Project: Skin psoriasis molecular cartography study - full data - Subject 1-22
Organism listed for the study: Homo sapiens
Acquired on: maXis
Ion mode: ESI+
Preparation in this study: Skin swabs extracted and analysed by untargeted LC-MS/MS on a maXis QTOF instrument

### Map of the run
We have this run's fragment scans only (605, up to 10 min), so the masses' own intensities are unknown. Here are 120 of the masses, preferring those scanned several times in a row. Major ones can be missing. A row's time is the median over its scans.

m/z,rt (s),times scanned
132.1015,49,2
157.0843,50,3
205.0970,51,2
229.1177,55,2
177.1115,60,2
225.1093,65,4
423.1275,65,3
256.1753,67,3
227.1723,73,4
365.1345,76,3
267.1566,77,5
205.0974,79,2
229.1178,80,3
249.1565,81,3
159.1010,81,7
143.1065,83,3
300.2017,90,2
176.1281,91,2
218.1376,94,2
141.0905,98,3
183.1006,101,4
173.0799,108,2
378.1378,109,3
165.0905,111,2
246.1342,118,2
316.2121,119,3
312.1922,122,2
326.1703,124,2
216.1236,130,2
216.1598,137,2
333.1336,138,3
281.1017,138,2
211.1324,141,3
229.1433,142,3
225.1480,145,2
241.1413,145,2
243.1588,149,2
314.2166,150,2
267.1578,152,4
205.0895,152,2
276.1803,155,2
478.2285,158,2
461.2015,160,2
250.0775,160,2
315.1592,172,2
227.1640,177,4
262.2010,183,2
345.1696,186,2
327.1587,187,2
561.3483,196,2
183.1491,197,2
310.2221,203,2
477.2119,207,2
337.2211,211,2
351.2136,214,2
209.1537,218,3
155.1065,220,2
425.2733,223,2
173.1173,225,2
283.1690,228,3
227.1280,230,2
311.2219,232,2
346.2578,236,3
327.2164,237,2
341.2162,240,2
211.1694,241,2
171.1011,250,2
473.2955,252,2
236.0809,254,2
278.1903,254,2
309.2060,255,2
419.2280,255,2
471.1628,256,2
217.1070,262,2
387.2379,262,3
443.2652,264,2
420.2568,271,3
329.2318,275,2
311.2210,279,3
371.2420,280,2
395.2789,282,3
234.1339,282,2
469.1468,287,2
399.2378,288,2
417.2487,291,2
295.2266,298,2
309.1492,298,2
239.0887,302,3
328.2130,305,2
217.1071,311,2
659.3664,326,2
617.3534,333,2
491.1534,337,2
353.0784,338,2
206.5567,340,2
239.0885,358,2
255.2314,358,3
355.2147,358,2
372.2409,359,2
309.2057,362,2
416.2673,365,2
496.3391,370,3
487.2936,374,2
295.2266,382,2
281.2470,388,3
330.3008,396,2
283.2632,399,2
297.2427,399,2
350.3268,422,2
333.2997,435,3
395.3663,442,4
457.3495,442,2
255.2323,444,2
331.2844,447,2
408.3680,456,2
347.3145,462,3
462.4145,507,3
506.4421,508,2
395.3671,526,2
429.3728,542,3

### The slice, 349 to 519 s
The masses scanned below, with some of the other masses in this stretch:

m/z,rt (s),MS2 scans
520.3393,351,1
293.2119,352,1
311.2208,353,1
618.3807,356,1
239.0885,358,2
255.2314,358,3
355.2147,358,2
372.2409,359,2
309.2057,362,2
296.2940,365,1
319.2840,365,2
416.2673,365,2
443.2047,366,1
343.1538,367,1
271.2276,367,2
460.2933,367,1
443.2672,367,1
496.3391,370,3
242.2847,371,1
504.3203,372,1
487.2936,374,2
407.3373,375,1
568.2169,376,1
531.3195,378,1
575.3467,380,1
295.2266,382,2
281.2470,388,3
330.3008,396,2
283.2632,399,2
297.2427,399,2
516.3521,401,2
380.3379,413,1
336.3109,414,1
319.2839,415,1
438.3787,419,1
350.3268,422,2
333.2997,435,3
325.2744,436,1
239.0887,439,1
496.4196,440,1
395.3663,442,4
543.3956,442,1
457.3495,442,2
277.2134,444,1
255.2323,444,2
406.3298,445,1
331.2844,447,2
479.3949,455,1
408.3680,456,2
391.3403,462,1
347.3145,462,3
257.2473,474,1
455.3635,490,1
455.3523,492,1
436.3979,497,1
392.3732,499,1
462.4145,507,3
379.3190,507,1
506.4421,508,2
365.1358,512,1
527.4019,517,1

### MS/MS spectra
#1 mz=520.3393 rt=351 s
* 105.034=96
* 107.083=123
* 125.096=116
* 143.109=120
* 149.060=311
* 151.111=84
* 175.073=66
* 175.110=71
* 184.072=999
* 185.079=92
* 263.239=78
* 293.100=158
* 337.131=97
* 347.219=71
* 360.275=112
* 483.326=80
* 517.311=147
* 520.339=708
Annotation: Fragments: 184.072 C5H15NO4P+, 149.060 C9H9O2+, 125.096 C8H13O+. A weak lead: LPC 18:2, C26H50NO7P, [M+H]+.

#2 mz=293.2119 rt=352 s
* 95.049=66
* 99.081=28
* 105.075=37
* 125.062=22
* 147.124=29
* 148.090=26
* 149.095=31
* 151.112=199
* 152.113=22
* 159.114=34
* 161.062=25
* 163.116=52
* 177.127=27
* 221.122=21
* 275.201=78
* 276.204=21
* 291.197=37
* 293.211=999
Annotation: Losses from the precursor: H2O to 275.201. The ion is C18H29O3+. A better scan would help confirm this.

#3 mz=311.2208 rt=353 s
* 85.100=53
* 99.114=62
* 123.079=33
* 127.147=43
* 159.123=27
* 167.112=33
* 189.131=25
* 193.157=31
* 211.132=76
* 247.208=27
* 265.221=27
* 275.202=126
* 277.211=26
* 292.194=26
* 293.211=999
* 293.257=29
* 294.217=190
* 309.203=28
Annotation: Losses from the precursor: H2O to 293.211. Ion C18H31O4+, likely [M+H]+ of C18H30O4; structure open.
Structure candidates for C18H30O4 [M+H]+, most likely first:
Plymuthipyranone B, CCCCCCCCCC1CC(=O)C(=C(O)CCC)C(=O)O1 0.14
other 0.86

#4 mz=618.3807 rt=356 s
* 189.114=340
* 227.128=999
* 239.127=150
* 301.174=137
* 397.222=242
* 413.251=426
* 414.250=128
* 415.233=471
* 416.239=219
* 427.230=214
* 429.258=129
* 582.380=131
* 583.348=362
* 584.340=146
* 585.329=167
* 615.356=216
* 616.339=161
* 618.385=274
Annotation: No confident formula. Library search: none.

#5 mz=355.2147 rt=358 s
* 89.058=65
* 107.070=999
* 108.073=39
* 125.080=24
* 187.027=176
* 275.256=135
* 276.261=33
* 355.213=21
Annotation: Likely 2-(2-dodecoxyethoxy)ethyl hydrogen sulfate, CCCCCCCCCCCCOCCOCCOS(=O)(=O)O or a close isomer (C16H34O6S, [M+H]+).

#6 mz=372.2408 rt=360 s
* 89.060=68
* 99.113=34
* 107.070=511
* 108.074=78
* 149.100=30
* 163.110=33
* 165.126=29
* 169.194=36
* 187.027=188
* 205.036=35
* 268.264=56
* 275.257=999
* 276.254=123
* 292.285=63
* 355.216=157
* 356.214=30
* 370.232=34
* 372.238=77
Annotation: Comes out with scan 5, and the two masses fit one molecule, C16H34O6S, as [M+H]+ there and [M+NH4]+ here. [M+NH4]+ of C16H34O6S; a weak lead is 2-(2-dodecoxyethoxy)ethyl hydrogen sulfate, CCCCCCCCCCCCOCCOCCOS(=O)(=O)O or something close to it. Likely class: Organic sulfuric acids and derivatives.

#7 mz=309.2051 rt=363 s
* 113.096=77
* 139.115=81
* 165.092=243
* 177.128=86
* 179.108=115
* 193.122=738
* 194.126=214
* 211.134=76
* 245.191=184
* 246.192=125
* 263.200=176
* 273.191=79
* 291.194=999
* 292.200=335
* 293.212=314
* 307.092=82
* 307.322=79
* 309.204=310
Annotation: Losses from the precursor: H2O to 291.194, CH2O2 to 263.200. Ion C18H29O4+, likely [M+H]+ of C18H28O4; structure open. A better scan would help confirm this.

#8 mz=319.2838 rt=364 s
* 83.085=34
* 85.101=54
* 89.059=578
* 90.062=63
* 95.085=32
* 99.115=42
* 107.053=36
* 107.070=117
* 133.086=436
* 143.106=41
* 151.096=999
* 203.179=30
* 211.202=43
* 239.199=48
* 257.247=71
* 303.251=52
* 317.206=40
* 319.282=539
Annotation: Fragments with one fitting formula: 151.096 C6H15O4+, 133.086 C6H13O3+, 107.070 C4H11O3+, 85.101 C6H13+. Possible markers: 133.086 (polyethylene glycol unit). No confident formula. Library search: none.

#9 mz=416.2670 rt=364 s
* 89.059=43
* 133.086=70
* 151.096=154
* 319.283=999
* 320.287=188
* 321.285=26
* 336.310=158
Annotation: Losses from the precursor: SO3 to 336.310. Fragment formulas: 319.283 C18H39O4+, 151.096 C6H15O4+, 133.086 C6H13O3+, 89.059 C4H9O2+. [M+NH4]+ of C18H38O7S; a weak lead is 2-[2-(2-dodecoxyethoxy)ethoxy]ethyl hydrogen sulfate, CCCCCCCCCCCCOCCOCCOCCOS(=O)(=O)O or something close to it.

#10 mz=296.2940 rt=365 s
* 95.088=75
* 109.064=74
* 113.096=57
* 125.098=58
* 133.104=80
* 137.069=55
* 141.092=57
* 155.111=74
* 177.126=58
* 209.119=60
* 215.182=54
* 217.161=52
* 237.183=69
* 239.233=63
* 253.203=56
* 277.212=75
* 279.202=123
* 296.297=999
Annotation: Fragments with one fitting formula: 113.096 C7H13O+. No confident formula. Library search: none.

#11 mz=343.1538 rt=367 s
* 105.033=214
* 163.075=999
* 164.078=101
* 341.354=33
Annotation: Tentatively Di(propylene glycol) dibenzoate, CC(COCC(C)OC(=O)c1ccccc1)OC(=O)c1ccccc1 (C20H22O5, [M+H]+). Likely class: Benzene and substituted derivatives.
Structure candidates for C20H22O5 [M+H]+, most likely first:
Di(propylene glycol) dibenzoate, CC(COCC(C)OC(=O)c1ccccc1)OC(=O)c1ccccc1 0.61
2-(2-benzoyloxypropoxy)propyl benzoate, CC(COC(=O)c1ccccc1)OCC(C)OC(=O)c1ccccc1 0.11
3-(3-benzoyloxypropoxy)propyl benzoate, O=C(OCCCOCCCOC(=O)c1ccccc1)c1ccccc1 0.10
2-(1-benzoyloxypropan-2-yloxy)propyl benzoate, CC(COC(=O)c1ccccc1)OC(C)COC(=O)c1ccccc1 0.09
other 0.09

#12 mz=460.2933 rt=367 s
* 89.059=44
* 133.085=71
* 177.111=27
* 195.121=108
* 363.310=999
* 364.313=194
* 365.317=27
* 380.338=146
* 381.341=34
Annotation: Fragments: 363.310 C20H43O5+, 195.121 C12H19S+, 133.085 C6H13O3+. [M+NH4]+ of C20H42O8S; a weak lead is CCCCCCCCCCCCOCCOCCOCCOCCOS(=O)(=O)O or something close to it. Likely class: Organic sulfuric acids and derivatives.

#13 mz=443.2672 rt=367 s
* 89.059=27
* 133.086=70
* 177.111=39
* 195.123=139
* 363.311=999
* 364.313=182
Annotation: Appears at about the same time as scan 12, and together they fit one molecule, C20H42O8S, as [M+NH4]+ there and [M+H]+ here. Losses from the precursor: SO3 to 363.311. Assigned ions: 363.311 C20H43O5+, 195.123 C8H19O5+, 133.086 C6H13O3+. Likely CCCCCCCCCCCCOCCOCCOCCOCCOS(=O)(=O)O or a close isomer (C20H42O8S, [M+H]+). Likely class: Organic sulfuric acids and derivatives.

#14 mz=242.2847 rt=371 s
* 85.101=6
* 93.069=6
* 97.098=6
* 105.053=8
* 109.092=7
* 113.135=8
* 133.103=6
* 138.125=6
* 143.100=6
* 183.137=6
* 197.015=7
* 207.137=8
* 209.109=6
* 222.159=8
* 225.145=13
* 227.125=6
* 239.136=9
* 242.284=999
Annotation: Best ion formula, uncertain: C16H36N+. A better scan would help confirm this.

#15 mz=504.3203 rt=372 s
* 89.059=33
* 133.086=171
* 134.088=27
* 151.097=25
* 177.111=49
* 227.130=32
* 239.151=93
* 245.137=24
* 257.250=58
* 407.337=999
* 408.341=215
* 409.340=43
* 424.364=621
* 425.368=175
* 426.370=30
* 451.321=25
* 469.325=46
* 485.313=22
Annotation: Losses from the precursor: SO3 to 424.364. Fragment formulas: 407.337 C22H47O6+, 177.111 C8H17O4+, 133.086 C6H13O3+. [M+NH4]+ of C22H46O9S; a weak lead is C12-alkyl-5-ethoxy-sulfate, CCCCCCCCCCCCOCCOCCOCCOCCOCCOS(=O)(=O)O or something close to it.

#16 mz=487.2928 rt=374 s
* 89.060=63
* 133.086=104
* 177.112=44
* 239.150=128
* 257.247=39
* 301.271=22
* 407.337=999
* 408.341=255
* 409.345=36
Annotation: Elutes with scan 15, and the two masses fit one molecule, C22H46O9S, as [M+NH4]+ there and [M+H]+ here. Fragments: 407.337 C22H47O6+, 239.150 C10H23O6+, 177.112 C8H17O4+, 133.086 C6H13O3+, 89.060 C4H9O2+. Likely C12-alkyl-5-ethoxy-sulfate, CCCCCCCCCCCCOCCOCCOCCOCCOCCOS(=O)(=O)O or a close isomer (C22H46O9S, [M+H]+). Likely class: Organic sulfuric acids and derivatives.

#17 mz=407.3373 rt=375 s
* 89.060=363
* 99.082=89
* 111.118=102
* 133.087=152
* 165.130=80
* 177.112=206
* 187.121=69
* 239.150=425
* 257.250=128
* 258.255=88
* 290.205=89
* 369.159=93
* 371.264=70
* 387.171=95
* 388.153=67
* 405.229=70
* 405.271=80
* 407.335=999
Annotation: Best ion formula, uncertain: C22H47O6+.

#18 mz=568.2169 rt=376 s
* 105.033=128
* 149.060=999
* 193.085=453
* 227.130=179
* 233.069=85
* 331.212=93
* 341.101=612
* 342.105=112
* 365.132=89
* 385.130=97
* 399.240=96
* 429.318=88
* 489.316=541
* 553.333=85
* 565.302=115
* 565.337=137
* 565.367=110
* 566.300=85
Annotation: Ion C30H34NO10+, likely [M+NH4]+ of C30H30O10; structure open. Likely class: Benzene and substituted derivatives. A better scan would help confirm this.
Structure candidates for C30H30O10 [M+NH4]+, most likely first:
O=C(OCCOCCOC(=O)c1ccccc1C(=O)OCCOCCOC(=O)c1ccccc1)c1ccccc1 (in silico) 0.14
O=C(OCCOCCOC(=O)c1ccc(C(=O)OCCOCCOC(=O)c2ccccc2)cc1)c1ccccc1 (in silico) 0.05
other 0.81

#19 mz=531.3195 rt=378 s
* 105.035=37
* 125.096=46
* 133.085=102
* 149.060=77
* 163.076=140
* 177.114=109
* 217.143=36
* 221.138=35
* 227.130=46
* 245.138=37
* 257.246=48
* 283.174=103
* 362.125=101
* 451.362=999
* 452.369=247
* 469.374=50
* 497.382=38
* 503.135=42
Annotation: Losses from the precursor: SO3 to 451.362. [M+H]+ of C24H50O10S; a weak lead is CCCCCCCCCCCCOCCOCCOCCOCCOCCOCCOS(=O)(=O)O or something close to it. Likely class: Organic sulfuric acids and derivatives.

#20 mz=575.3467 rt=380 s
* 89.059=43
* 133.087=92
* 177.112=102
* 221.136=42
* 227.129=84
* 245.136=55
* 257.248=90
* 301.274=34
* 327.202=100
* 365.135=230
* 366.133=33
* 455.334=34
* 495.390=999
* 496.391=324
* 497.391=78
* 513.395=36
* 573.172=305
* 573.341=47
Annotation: Losses from the precursor: SO3 to 495.390. [M+H]+ of C26H54O11S; a weak lead is CCCCCCCCCCCCOCCOCCOCCOCCOCCOCCOCCOS(=O)(=O)O or something close to it.

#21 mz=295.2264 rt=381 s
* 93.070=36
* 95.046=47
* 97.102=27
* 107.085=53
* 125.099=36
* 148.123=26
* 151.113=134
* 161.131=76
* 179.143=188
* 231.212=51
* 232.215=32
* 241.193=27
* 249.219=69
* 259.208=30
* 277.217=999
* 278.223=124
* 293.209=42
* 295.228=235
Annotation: Losses from the precursor: H2O to 277.217. Ion C18H31O3+, likely [M+H]+ of C18H30O3; structure open.

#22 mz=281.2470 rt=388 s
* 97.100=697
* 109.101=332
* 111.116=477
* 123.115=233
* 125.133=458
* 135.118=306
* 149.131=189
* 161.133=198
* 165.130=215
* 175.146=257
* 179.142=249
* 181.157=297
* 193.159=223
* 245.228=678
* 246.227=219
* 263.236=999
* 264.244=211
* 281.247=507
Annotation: Losses from the precursor: H2O to 263.236. The ion is C18H33O2+. A better scan would help confirm this.

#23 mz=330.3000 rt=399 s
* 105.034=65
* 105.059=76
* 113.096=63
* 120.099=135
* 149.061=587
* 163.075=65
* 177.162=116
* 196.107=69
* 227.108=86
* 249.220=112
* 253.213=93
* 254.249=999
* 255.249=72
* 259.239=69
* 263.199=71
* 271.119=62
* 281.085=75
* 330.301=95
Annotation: Best ion formula, uncertain: C19H40NO3+.

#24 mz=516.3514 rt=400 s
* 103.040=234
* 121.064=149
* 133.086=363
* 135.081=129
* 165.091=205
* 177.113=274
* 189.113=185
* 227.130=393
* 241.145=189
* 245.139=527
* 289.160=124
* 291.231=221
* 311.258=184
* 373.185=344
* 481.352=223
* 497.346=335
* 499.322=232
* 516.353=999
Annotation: Fragments with one fitting formula: 135.081 C9H11O+, 133.086 C6H13O3+. Possible markers: 133.086 (polyethylene glycol unit). No confident formula. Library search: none.

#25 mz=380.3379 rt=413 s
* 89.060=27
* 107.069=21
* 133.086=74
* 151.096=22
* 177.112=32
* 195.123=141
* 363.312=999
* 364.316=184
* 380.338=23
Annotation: Losses from the precursor: NH3 to 363.312. The ion is C20H46NO5+.

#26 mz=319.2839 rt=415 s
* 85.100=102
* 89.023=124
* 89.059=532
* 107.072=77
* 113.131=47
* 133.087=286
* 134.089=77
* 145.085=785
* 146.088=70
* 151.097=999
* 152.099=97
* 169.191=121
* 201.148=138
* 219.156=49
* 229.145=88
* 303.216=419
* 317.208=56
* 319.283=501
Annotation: Fragment formulas: 151.097 C6H15O4+, 145.085 C7H13O3+, 89.023 C3H5O3+. Ion C18H39O4+, likely [M+H]+ of C18H38O4; structure open.
Structure candidates for C18H38O4 [M+H]+, most likely first:
Triethylene Glycol Monododecyl Ether, CCCCCCCCCCCCOCCOCCOCCO 0.14
other 0.86

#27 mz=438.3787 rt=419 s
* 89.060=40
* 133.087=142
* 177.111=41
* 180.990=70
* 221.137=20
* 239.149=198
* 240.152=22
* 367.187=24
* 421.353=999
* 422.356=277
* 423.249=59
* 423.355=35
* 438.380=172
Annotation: Losses from the precursor: NH3 to 421.353. Best ion formula, uncertain: C23H52NO6+. Another ion of the same compound would help confirm this.

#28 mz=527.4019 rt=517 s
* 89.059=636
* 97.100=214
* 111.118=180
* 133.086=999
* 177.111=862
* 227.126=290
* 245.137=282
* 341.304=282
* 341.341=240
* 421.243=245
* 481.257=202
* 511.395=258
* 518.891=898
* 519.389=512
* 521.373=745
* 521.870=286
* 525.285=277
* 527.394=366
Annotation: Fragments with one fitting formula: 133.086 C6H13O3+, 89.059 C4H9O2+. Possible markers: 133.086 (polyethylene glycol unit), 89.059 (polyethylene glycol unit). No confident formula. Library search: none.

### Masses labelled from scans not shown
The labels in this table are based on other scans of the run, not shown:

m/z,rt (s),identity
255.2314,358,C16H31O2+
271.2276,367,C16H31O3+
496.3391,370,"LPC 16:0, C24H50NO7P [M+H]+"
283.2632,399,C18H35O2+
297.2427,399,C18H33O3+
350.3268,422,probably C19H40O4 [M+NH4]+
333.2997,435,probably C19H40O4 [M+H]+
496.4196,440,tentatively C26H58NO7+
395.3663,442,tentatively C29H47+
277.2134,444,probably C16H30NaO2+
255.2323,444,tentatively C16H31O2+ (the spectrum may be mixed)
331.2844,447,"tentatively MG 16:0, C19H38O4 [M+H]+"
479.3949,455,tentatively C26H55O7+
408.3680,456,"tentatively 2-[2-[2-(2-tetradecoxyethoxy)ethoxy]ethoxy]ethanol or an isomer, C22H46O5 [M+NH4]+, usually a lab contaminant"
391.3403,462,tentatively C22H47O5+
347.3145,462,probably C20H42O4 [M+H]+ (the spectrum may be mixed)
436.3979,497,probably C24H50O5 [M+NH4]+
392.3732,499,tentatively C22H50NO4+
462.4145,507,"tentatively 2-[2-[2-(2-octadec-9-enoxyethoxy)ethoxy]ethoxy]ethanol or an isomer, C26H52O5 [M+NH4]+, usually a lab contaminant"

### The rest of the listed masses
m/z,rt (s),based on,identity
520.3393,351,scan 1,"tentatively LPC 18:2, C26H50NO7P [M+H]+"
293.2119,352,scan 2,probably C18H29O3+
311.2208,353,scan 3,probably C18H30O4 [M+H]+
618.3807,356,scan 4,unknown
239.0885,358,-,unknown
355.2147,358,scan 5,"likely 2-(2-dodecoxyethoxy)ethyl hydrogen sulfate or an isomer, C16H34O6S [M+H]+, usually a lab contaminant"
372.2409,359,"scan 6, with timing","probably [M+NH4]+ of the molecule that gives 355.2147 (likely 2-(2-dodecoxyethoxy)ethyl hydrogen sulfate or an isomer), usually a lab contaminant"
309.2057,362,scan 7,probably C18H28O4 [M+H]+
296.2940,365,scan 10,unknown
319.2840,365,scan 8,unknown
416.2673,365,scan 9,"tentatively 2-[2-(2-dodecoxyethoxy)ethoxy]ethyl hydrogen sulfate or an isomer, C18H38O7S [M+NH4]+, usually a lab contaminant"
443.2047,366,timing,"probably [M+2Na-H]+ of the molecule that gives 416.2673 (C18H38O7S), usually a lab contaminant"
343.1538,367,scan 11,"tentatively Di(propylene glycol) dibenzoate, C20H22O5 [M+H]+, usually a lab contaminant"
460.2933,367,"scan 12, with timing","probably [M+NH4]+ of the molecule that gives 443.2672 (likely CCCCCCCCCCCCOCCOCCOCCOCCOS(=O)(=O)O or an isomer), usually a lab contaminant"
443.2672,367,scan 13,"likely CCCCCCCCCCCCOCCOCCOCCOCCOS(=O)(=O)O or an isomer, C20H42O8S [M+H]+, usually a lab contaminant"
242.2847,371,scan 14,tentatively C16H36N+
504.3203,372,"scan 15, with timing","probably [M+NH4]+ of the molecule that gives 487.2936 (likely C12-alkyl-5-ethoxy-sulfate or an isomer), usually a lab contaminant"
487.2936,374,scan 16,"likely C12-alkyl-5-ethoxy-sulfate or an isomer, C22H46O9S [M+H]+, usually a lab contaminant"
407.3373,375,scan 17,tentatively C22H47O6+
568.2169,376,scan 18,probably C30H30O10 [M+NH4]+
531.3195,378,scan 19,"tentatively CCCCCCCCCCCCOCCOCCOCCOCCOCCOCCOS(=O)(=O)O or an isomer, C24H50O10S [M+H]+, usually a lab contaminant"
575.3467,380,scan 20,"tentatively CCCCCCCCCCCCOCCOCCOCCOCCOCCOCCOCCOS(=O)(=O)O or an isomer, C26H54O11S [M+H]+, usually a lab contaminant"
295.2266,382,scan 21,probably C18H30O3 [M+H]+
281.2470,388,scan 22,probably C18H33O2+
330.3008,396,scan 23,tentatively C19H40NO3+
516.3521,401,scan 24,unknown
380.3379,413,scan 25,probably C20H46NO5+
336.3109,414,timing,probably [M+NH4]+ of the molecule that gives 319.2839 (C18H38O4)
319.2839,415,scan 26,probably C18H38O4 [M+H]+
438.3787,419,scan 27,tentatively C23H52NO6+
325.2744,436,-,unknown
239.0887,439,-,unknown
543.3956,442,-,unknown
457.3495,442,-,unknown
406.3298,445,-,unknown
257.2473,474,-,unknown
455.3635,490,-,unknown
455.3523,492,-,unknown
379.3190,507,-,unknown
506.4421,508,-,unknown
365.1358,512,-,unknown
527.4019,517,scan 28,unknown

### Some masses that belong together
- At 358 s, 2 masses probably come from one molecule, likely 2-(2-dodecoxyethoxy)ethyl hydrogen sulfate or an isomer (C16H34O6S), usually a lab contaminant: 355.2147 [M+H]+ and 372.2409 [M+NH4]+.
- At 365 s, 2 masses probably come from one molecule, tentatively 2-[2-(2-dodecoxyethoxy)ethoxy]ethyl hydrogen sulfate or an isomer (C18H38O7S), usually a lab contaminant: 416.2673 [M+NH4]+ and 443.2047 [M+2Na-H]+.
- At 367 s, 2 masses probably come from one molecule, likely CCCCCCCCCCCCOCCOCCOCCOCCOS(=O)(=O)O or an isomer (C20H42O8S), usually a lab contaminant: 443.2672 [M+H]+ and 460.2933 [M+NH4]+.
- At 374 s, 2 masses probably come from one molecule, likely C12-alkyl-5-ethoxy-sulfate or an isomer (C22H46O9S), usually a lab contaminant: 487.2936 [M+H]+ and 504.3203 [M+NH4]+.
- At 415 s, 2 masses probably come from one molecule, C18H38O4: 319.2839 [M+H]+ and 336.3109 [M+NH4]+.